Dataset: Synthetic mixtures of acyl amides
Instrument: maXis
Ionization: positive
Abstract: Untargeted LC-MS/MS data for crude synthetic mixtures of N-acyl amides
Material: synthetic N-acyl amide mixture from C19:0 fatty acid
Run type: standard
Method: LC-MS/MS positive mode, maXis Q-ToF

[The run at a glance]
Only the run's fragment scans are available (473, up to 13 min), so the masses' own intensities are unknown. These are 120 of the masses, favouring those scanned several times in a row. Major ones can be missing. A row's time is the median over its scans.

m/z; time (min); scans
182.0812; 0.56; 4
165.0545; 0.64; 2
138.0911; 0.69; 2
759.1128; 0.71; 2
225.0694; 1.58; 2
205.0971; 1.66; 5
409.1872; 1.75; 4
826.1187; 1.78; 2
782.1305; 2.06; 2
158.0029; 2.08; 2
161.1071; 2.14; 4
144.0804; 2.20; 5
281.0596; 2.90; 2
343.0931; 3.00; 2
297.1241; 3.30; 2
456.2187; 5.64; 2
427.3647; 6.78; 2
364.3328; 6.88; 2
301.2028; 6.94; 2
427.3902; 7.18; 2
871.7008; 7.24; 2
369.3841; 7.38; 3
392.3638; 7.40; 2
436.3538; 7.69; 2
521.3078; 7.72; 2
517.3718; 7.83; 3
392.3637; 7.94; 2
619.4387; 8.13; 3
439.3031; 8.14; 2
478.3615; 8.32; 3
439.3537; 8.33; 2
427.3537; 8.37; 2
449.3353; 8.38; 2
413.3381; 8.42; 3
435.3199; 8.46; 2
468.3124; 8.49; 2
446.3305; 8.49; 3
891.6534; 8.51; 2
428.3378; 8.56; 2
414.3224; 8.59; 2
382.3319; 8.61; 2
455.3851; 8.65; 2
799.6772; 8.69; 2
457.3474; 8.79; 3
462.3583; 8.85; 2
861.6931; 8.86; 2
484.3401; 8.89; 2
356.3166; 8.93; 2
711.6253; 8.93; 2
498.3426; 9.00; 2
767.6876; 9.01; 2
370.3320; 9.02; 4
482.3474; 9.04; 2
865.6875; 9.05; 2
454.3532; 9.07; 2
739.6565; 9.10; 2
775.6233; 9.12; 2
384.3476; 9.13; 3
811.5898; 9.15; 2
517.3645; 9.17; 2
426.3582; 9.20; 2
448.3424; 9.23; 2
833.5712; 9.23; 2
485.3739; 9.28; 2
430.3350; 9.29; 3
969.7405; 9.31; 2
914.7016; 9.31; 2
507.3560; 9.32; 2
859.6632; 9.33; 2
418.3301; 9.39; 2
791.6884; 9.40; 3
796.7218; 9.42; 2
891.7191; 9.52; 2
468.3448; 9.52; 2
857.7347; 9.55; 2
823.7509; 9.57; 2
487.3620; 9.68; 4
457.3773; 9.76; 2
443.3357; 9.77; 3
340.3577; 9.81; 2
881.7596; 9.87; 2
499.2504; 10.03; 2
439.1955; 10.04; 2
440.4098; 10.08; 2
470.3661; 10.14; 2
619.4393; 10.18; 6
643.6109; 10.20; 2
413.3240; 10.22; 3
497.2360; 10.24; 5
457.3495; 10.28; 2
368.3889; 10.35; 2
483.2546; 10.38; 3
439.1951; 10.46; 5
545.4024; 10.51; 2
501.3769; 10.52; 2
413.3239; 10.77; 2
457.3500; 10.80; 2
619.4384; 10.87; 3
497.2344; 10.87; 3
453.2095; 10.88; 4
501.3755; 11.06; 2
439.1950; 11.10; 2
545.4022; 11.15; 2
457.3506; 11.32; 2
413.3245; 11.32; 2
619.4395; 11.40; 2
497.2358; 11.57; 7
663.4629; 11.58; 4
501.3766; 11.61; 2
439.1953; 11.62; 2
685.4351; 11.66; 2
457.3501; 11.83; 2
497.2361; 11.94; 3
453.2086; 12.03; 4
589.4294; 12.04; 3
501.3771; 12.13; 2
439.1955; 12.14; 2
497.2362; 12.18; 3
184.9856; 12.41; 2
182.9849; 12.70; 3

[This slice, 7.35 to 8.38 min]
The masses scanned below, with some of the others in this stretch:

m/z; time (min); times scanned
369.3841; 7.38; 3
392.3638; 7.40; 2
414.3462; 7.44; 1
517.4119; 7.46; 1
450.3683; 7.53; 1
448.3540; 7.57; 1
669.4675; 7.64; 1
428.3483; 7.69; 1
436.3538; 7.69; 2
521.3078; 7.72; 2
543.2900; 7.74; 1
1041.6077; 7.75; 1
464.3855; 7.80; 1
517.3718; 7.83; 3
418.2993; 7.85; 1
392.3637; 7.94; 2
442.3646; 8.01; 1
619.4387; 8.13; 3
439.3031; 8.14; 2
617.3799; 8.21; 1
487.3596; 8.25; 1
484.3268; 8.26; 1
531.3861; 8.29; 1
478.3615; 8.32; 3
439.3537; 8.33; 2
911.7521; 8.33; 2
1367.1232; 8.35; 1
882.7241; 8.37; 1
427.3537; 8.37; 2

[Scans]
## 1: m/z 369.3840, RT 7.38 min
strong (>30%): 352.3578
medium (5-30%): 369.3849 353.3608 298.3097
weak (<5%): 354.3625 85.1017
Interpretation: Ion C23H49N2O+, likely [M+H]+ of C23H48N2O; structure open. Estimated probability 0.99. Likely class: Fatty Acyls.
Assigned peaks: 298.3097 = C19H40NO+ loss of C4H9N | 352.3578 = C23H46NO+ loss of NH3 | 369.3849 = C23H49N2O+ precursor

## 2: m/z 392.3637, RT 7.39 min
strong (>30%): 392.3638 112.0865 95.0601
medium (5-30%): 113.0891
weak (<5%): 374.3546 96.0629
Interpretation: Ion C24H46N3O+, likely [M+H]+ of C24H45N3O; structure open. Estimated probability 1.00. Likely class: Fatty Acyls.
Assigned peaks: 95.0601 = C5H7N2+ | 112.0865 = C5H10N3+ | 392.3638 = C24H46N3O+ precursor

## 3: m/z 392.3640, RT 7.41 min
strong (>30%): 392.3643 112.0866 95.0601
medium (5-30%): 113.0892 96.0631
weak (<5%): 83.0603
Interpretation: Ion C24H46N3O+, likely [M+H]+ of C24H45N3O; structure open. Estimated probability 1.00. Likely class: Fatty Acyls.
Assigned peaks: 95.0601 = C5H7N2+ | 112.0866 = C5H10N3+ | 392.3643 = C24H46N3O+ precursor

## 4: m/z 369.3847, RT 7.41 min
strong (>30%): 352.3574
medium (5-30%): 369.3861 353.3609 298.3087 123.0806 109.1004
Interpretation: Ion C23H49N2O+, likely [M+H]+ of C23H48N2O; structure open. Estimated probability 1.00. Likely class: Fatty Acyls.
Assigned peaks: 109.1004 = C8H13+ | 123.0806 = C8H11O+ | 298.3087 = C19H40NO+ loss of C4H9N | 352.3574 = C23H46NO+ loss of NH3 | 369.3861 = C23H49N2O+ precursor

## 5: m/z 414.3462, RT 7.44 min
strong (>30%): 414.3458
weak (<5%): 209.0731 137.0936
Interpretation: Elutes with scan 2, and the two masses fit one molecule, C24H45N3O, as [M+H]+ there and [M+Na]+ here. The ion is then C24H45N3NaO+.
Assigned peaks: 137.0936 = C7H14NaO+ | 414.3458 = C24H45N3NaO+ precursor

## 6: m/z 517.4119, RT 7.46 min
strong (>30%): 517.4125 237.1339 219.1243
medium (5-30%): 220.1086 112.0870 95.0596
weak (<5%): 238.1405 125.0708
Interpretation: By mass alone: 95.0596 C5H7N2+. Tentative formulas, best first: C30H53N4O3+ 0.14. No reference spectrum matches.

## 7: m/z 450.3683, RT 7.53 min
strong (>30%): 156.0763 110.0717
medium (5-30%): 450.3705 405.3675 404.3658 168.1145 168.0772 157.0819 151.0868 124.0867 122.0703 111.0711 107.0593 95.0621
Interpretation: C26H47N3O3, [M+H]+: His-C20:0 or an isomer (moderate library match). C(CCCCCC)CCCCCCCCCCCCC(=O)NC(Cc1ncc[nH]1)C(=O)O Chain isomers are possible.
Assigned peaks: 110.0717 = C5H8N3+ | 156.0763 = C6H10N3O2+ | 450.3705 = C26H48N3O3+ precursor

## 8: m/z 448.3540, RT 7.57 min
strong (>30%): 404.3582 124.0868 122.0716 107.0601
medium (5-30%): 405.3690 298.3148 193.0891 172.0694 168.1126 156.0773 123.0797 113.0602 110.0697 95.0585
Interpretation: Ion C26H46N3O3+, likely [M+H]+ of C26H45N3O3; structure open. Estimated probability 0.88.
Assigned peaks: 107.0601 = C6H7N2+ | 113.0602 = C6H9O2+ | 122.0716 = C6H8N3+ | 123.0797 = C8H11O+ | 124.0868 = C6H10N3+ | 156.0773 = C6H10N3O2+ | 168.1126 = C8H14N3O+

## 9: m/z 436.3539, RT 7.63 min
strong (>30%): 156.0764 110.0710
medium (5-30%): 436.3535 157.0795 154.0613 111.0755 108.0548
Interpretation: Putatively His-C19:0 (C25H45N3O3, [M+H]+): CCCCCCCCCCCCCCCCCCC(=O)NC(Cc1ncc[nH]1)C(=O)O Chain, branch and double-bond positions are not determined.
Assigned peaks: 110.0710 = C5H8N3+ | 156.0764 = C6H10N3O2+ | 436.3535 = C25H46N3O3+ precursor

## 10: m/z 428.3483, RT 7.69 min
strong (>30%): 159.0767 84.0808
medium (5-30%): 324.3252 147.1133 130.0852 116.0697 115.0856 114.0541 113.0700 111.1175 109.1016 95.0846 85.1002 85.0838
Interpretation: Level 3: C23H45N3O4 | [M+H]+ | CCCCCCCCCCCCCCCCC(=O)NC(CCCNC(N)=O)C(=O)O or isomer Chain isomers are possible.
Assigned peaks: 85.1002 = C6H13+ | 95.0846 = C7H11+ | 109.1016 = C8H13+ | 111.1175 = C8H15+ | 113.0700 = C5H9N2O+ | 114.0541 = C5H8NO2+ | 115.0856 = C5H11N2O+ | 116.0697 = C5H10NO2+ | 159.0767 = C6H11N2O3+

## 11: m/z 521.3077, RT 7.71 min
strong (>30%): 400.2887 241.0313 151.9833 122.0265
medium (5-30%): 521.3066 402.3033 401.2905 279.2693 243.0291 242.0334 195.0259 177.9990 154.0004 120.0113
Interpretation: The ion is C25H49N2O5S2+. Estimated probability 0.99. Likely class: Carboxylic acids and derivatives.
Assigned peaks: 120.0113 = C3H6NO2S+ | 122.0265 = C3H8NO2S+ | 151.9833 = C3H6NO2S2+ | 177.9990 = C5H8NO2S2+ | 400.2887 = C22H42NO3S+ | 402.3033 = C22H44NO3S+ | 521.3066 = C25H49N2O5S2+ precursor

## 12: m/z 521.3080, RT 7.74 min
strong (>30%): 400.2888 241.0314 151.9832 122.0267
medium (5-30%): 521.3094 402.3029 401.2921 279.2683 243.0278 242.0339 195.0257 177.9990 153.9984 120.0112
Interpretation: The ion is C25H49N2O5S2+. Estimated probability 0.99. Likely class: Carboxylic acids and derivatives.
Assigned peaks: 120.0112 = C3H6NO2S+ | 122.0267 = C3H8NO2S+ | 151.9832 = C3H6NO2S2+ | 153.9984 = C3H8NO2S2+ | 177.9990 = C5H8NO2S2+ | 279.2683 = C19H35O+ | 400.2888 = C22H42NO3S+ | 402.3029 = C22H44NO3S+ | 521.3094 = C25H49N2O5S2+ precursor

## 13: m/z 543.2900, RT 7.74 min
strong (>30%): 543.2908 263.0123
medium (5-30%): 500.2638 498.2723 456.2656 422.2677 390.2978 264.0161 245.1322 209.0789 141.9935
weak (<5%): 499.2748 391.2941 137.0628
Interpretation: The ion is C25H48N2NaO5S2+. Estimated probability 0.96. Likely class: Carboxylic acids and derivatives. This ion alone may not settle the call.
Assigned peaks: 137.0628 = C5H13O2S+ | 141.9935 = C3H5NNaO2S+ | 209.0789 = C9H14NaO4+ | 422.2677 = C22H41NNaO3S+ | 543.2908 = C25H48N2NaO5S2+ precursor

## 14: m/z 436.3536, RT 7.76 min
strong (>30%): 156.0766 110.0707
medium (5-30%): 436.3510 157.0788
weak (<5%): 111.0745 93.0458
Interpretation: His-C19:0, C25H45N3O3, [M+H]+, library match (level 2). SMILES CCCCCCCCCCCCCCCCCCC(=O)NC(Cc1ncc[nH]1)C(=O)O Branching and double-bond position are not determined by this spectrum.
Assigned peaks: 110.0707 = C5H8N3+ | 156.0766 = C6H10N3O2+ | 436.3510 = C25H46N3O3+ precursor

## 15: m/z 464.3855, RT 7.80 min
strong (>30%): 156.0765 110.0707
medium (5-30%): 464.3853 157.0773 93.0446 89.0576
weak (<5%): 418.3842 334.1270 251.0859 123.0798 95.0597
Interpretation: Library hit: His-C21:0; C27H49N3O3; [M+H]+; CCCCCCCCCCCCCCCCCCCCC(=O)NC(Cc1ncc[nH]1)C(=O)O. Chain isomers are possible.
Assigned peaks: 93.0446 = C5H5N2+ | 95.0597 = C5H7N2+ | 110.0707 = C5H8N3+ | 156.0765 = C6H10N3O2+ | 464.3853 = C27H50N3O3+ precursor

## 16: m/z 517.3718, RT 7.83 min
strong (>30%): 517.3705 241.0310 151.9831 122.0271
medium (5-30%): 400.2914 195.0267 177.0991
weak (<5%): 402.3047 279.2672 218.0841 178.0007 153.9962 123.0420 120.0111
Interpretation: No confident formula. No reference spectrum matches.

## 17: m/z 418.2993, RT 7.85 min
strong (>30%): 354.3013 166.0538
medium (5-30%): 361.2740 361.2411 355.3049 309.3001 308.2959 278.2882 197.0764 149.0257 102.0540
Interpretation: Tentative composition C22H44NO4S+. Estimated probability 0.83. Likely class: Carboxylic acids and derivatives. This ion alone may not settle the call.
Assigned peaks: 102.0540 = C4H8NO2+ | 166.0538 = C5H12NO3S+ | 354.3013 = C21H40NO3+ loss of CH4OS | 361.2411 = C19H37O4S+ loss of C3H7N

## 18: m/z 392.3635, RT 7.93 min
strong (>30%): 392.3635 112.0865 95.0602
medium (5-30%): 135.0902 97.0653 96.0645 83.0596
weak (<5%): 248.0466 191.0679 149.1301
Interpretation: Ion C24H46N3O+, likely [M+H]+ of C24H45N3O; structure open. Estimated probability 0.98. Likely class: Fatty Acyls.
Assigned peaks: 83.0596 = C4H7N2+ | 95.0602 = C5H7N2+ | 112.0865 = C5H10N3+ | 392.3635 = C24H46N3O+ precursor

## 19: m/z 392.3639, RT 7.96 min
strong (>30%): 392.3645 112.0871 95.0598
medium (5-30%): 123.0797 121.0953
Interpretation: Ion C24H46N3O+, likely [M+H]+ of C24H45N3O; structure open. Estimated probability 0.85.
Assigned peaks: 95.0598 = C5H7N2+ | 112.0871 = C5H10N3+ | 123.0797 = C8H11O+ | 392.3645 = C24H46N3O+ precursor
Chance of each structure for C24H45N3O [M+H]+: 0.11 N-[2-(1H-imidazol-5-yl)ethyl]nonadecanamide, CCCCCCCCCCCCCCCCCCC(=O)NCCc1cnc[nH]1 (in silico) | 0.89 other

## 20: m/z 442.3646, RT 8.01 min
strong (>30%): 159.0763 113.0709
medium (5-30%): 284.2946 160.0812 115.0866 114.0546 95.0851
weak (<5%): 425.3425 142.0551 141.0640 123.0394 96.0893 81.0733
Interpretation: Ion C24H48N3O4+, likely [M+H]+ of C24H47N3O4; structure open. Estimated probability 0.87. Likely class: Carboxylic acids and derivatives.
Assigned peaks: 95.0851 = C7H11+ | 113.0709 = C5H9N2O+ | 114.0546 = C5H8NO2+ | 115.0866 = C5H11N2O+ | 159.0763 = C6H11N2O3+ | 284.2946 = C18H38NO+

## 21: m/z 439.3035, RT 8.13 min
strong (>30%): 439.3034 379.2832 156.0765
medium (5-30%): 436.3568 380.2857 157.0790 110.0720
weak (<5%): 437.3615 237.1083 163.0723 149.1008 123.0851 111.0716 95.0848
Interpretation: Tentative composition C23H44NaO6+. Estimated probability 0.56.
Assigned peaks: 95.0848 = C7H11+ | 163.0723 = C8H12NaO2+ | 237.1083 = C11H18NaO4+ | 379.2832 = C23H39O4+ | 439.3034 = C23H44NaO6+ precursor
Chance of each structure for C23H44O6 [M+Na]+: 0.13 2-O-[(3r)-3-(acetyloxy)octadecanoyl]-glycerol, CCCCCCCCCCCCCCCC(CC(=O)OC(CO)CO)OC(C)=O | 0.87 other

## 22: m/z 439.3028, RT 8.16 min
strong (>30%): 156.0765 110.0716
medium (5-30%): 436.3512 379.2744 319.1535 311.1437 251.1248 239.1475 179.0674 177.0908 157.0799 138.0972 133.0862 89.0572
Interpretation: By mass alone: 156.0765 C6H10N3O2+, 133.0862 C6H13O3+. Possible markers: 133.0862 (polyethylene glycol unit). No confident formula. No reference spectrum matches.

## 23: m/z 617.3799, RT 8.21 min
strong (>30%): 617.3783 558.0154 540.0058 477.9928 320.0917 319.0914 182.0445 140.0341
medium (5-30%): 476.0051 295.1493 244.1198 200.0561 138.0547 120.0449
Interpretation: By mass alone: 140.0341 C6H6NO3+, 138.0547 C7H8NO2+. No confident formula. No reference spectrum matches.

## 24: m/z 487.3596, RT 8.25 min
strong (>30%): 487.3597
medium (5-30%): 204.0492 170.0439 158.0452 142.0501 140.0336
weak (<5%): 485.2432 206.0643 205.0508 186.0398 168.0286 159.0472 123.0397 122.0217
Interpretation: By mass alone: 142.0501 C6H8NO3+, 140.0336 C6H6NO3+. No confident formula. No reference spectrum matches.

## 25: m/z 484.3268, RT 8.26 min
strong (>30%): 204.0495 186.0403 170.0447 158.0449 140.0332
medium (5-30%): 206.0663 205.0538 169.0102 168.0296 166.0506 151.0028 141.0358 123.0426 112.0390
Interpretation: Tentative composition C26H46NO7+. Estimated probability 0.59.
Assigned peaks: 112.0390 = C5H6NO2+ | 140.0332 = C6H6NO3+ | 158.0449 = C6H8NO4+ | 168.0296 = C7H6NO4+ | 170.0447 = C7H8NO4+ | 204.0495 = C7H10NO6+ | 206.0663 = C7H12NO6+

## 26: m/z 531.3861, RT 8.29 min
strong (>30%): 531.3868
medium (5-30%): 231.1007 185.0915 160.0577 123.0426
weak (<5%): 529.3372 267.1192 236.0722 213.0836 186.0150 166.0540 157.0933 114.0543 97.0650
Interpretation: Tentative composition C27H56NaO8+. This ion alone may not settle the call.

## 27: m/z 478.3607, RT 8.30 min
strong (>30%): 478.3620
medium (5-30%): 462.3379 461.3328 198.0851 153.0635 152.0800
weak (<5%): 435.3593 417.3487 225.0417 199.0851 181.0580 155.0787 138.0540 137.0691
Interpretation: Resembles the [M+Na]+ spectrum of Citrulline-C15:0 (CCCCCCCCCCCCCCC(=O)NC(CCCNC(N)=O)C(=O)O, m/z 422.2989); the precursor differs by +C4H8. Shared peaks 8, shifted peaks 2. Formula C25H49N3O4, [M+Na]+. Treat the relationship as a lead only.
Assigned peaks: 137.0691 = C5H10N2NaO+ | 138.0540 = C7H8NO2+ | 152.0800 = C5H11N3NaO+ | 153.0635 = C5H10N2NaO2+ | 155.0787 = C5H12N2NaO2+ | 181.0580 = C6H10N2NaO3+ | 198.0851 = C6H13N3NaO3+ | 461.3328 = C25H46N2NaO4+ loss of NH3 | 478.3620 = C25H49N3NaO4+ precursor

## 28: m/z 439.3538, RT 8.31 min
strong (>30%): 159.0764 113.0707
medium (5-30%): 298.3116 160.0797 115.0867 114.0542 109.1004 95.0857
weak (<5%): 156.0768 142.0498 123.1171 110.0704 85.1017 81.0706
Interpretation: Level 3: related to the [M+H]+ ion of Asn-C19:0, CCCCCCCCCCCCCCCCCCC(=O)NC(CC(N)=O)C(=O)O, with +C2H2 (+26.0157 Da). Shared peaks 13, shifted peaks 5. Formula C25H46N2O4, [M+H]+. Probably C2H2 more (two carbons and a double bond); the site is not known. The link is tentative.
Assigned peaks: 81.0706 = C6H9+ | 85.1017 = C6H13+ | 95.0857 = C7H11+ | 109.1004 = C8H13+ | 113.0707 = C5H9N2O+ | 114.0542 = C5H8NO2+ | 123.1171 = C9H15+ | 142.0498 = C6H8NO3+ | 159.0764 = C6H11N2O3+

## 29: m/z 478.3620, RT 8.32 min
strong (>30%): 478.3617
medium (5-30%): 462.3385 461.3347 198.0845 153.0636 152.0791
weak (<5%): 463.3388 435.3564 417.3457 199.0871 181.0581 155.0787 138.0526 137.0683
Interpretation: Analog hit: Citrulline-C15:0 | CCCCCCCCCCCCCCC(=O)NC(CCCNC(N)=O)C(=O)O | [M+Na]+ | delta +56.0626 | +C4H8. (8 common, 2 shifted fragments) That gives C25H49N3O4 ([M+Na]+). The scaffold is a hypothesis.
Assigned peaks: 137.0683 = C5H10N2NaO+ | 138.0526 = C5H9NNaO2+ | 152.0791 = C5H11N3NaO+ | 153.0636 = C5H10N2NaO2+ | 155.0787 = C5H12N2NaO2+ | 181.0581 = C6H10N2NaO3+ | 198.0845 = C6H13N3NaO3+ | 417.3457 = C24H46N2NaO2+ loss of CH3NO2 | 435.3564 = C24H48N2NaO3+ loss of HNCO | 461.3347 = C25H46N2NaO4+ loss of NH3 | 478.3617 = C25H49N3NaO4+ precursor

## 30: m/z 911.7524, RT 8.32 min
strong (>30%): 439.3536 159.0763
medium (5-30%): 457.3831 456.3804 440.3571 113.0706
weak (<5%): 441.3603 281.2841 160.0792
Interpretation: Ion C50H99N6O8+, likely [2M+H]+ of C25H49N3O4; structure open. This ion alone may not settle the call. Estimated probability 0.84.
Assigned peaks: 113.0706 = C5H9N2O+ | 159.0763 = C6H11N2O3+ | 281.2841 = C19H37O+

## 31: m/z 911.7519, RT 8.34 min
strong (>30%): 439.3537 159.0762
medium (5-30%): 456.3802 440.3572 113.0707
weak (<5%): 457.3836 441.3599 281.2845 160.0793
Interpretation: Ion C50H99N6O8+, likely [2M+H]+ of C25H49N3O4; structure open. Estimated probability 0.86. Likely class: Carboxylic acids and derivatives. This ion alone may not settle the call.
Assigned peaks: 113.0707 = C5H9N2O+ | 159.0762 = C6H11N2O3+ | 281.2845 = C19H37O+

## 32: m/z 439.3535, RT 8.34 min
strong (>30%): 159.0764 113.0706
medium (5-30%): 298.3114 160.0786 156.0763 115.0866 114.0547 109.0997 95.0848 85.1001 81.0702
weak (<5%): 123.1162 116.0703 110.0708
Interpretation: Appears at about the same time as scan 30, and the two masses fit one molecule, C25H49N3O4, as [2M+H]+ there and [M+H-NH3]+ here. That would make the ion C25H47N2O4+.
Assigned peaks: 81.0702 = C6H9+ | 85.1001 = C6H13+ | 95.0848 = C7H11+ | 113.0706 = C5H9N2O+ | 114.0547 = C5H8NO2+ | 115.0866 = C5H11N2O+ | 159.0764 = C6H11N2O3+ | 298.3114 = C19H40NO+

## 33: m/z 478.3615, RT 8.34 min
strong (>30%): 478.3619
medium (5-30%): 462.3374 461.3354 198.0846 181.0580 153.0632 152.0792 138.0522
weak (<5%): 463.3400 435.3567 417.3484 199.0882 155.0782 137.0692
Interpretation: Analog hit: Citrulline-C15:0 | CCCCCCCCCCCCCCC(=O)NC(CCCNC(N)=O)C(=O)O | [M+Na]+ | delta +56.0626 | +C4H8. 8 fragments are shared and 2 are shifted. Likely C25H49N3O4, observed as [M+Na]+. The formula is firmer than the structure.
Assigned peaks: 137.0692 = C5H10N2NaO+ | 138.0522 = C5H9NNaO2+ | 152.0792 = C5H11N3NaO+ | 153.0632 = C5H10N2NaO2+ | 155.0782 = C5H12N2NaO2+ | 181.0580 = C6H10N2NaO3+ | 198.0846 = C6H13N3NaO3+ | 435.3567 = C24H48N2NaO3+ loss of HNCO | 461.3354 = C25H46N2NaO4+ loss of NH3 | 478.3619 = C25H49N3NaO4+ precursor

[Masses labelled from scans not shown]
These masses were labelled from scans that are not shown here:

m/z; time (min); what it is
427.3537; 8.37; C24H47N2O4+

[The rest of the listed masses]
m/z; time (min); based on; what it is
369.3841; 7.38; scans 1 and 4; probably C23H48N2O [M+H]+
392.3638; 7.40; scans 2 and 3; probably C24H45N3O [M+H]+
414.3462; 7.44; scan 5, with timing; probably [M+Na]+ of the molecule that gives 392.3638 (C24H45N3O)
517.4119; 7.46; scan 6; no label
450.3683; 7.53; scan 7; tentatively His-C20:0 or an isomer, C26H47N3O3 [M+H]+
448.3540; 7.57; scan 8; probably C26H45N3O3 [M+H]+
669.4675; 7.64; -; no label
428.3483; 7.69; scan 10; tentatively CCCCCCCCCCCCCCCCC(=O)NC(CCCNC(N)=O)C(=O)O or an isomer, C23H45N3O4 [M+H]+
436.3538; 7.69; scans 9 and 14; putatively His-C19:0 or an isomer, C25H45N3O3 [M+H]+
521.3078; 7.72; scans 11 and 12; C25H49N2O5S2+
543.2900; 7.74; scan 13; probably C25H48N2NaO5S2+
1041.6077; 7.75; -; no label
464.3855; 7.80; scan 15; putatively His-C21:0 or an isomer, C27H49N3O3 [M+H]+
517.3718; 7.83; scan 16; no label
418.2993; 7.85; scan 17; tentatively C22H44NO4S+
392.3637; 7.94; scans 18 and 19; probably C24H45N3O [M+H]+
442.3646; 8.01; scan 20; probably C24H47N3O4 [M+H]+
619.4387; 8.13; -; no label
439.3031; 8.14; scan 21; tentatively C23H44NaO6+
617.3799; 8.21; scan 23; no label
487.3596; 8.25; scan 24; no label
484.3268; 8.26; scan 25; tentatively C26H46NO7+
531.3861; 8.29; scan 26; tentatively C27H56NaO8+
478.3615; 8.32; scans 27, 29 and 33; probably C25H49N3O4 [M+Na]+
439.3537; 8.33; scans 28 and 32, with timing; probably [M+H-NH3]+ of the molecule that gives 911.7521 (C25H49N3O4)
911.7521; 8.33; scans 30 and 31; probably C25H49N3O4 [2M+H]+
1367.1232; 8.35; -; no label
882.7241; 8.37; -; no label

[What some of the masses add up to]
- At 7.40 min, 2 masses probably come from one molecule, C24H45N3O: 392.3638 [M+H]+ and 414.3462 [M+Na]+.
- At 8.33 min, 2 masses probably come from one molecule, C25H49N3O4: 911.7521 [2M+H]+ and 439.3537 [M+H-NH3]+.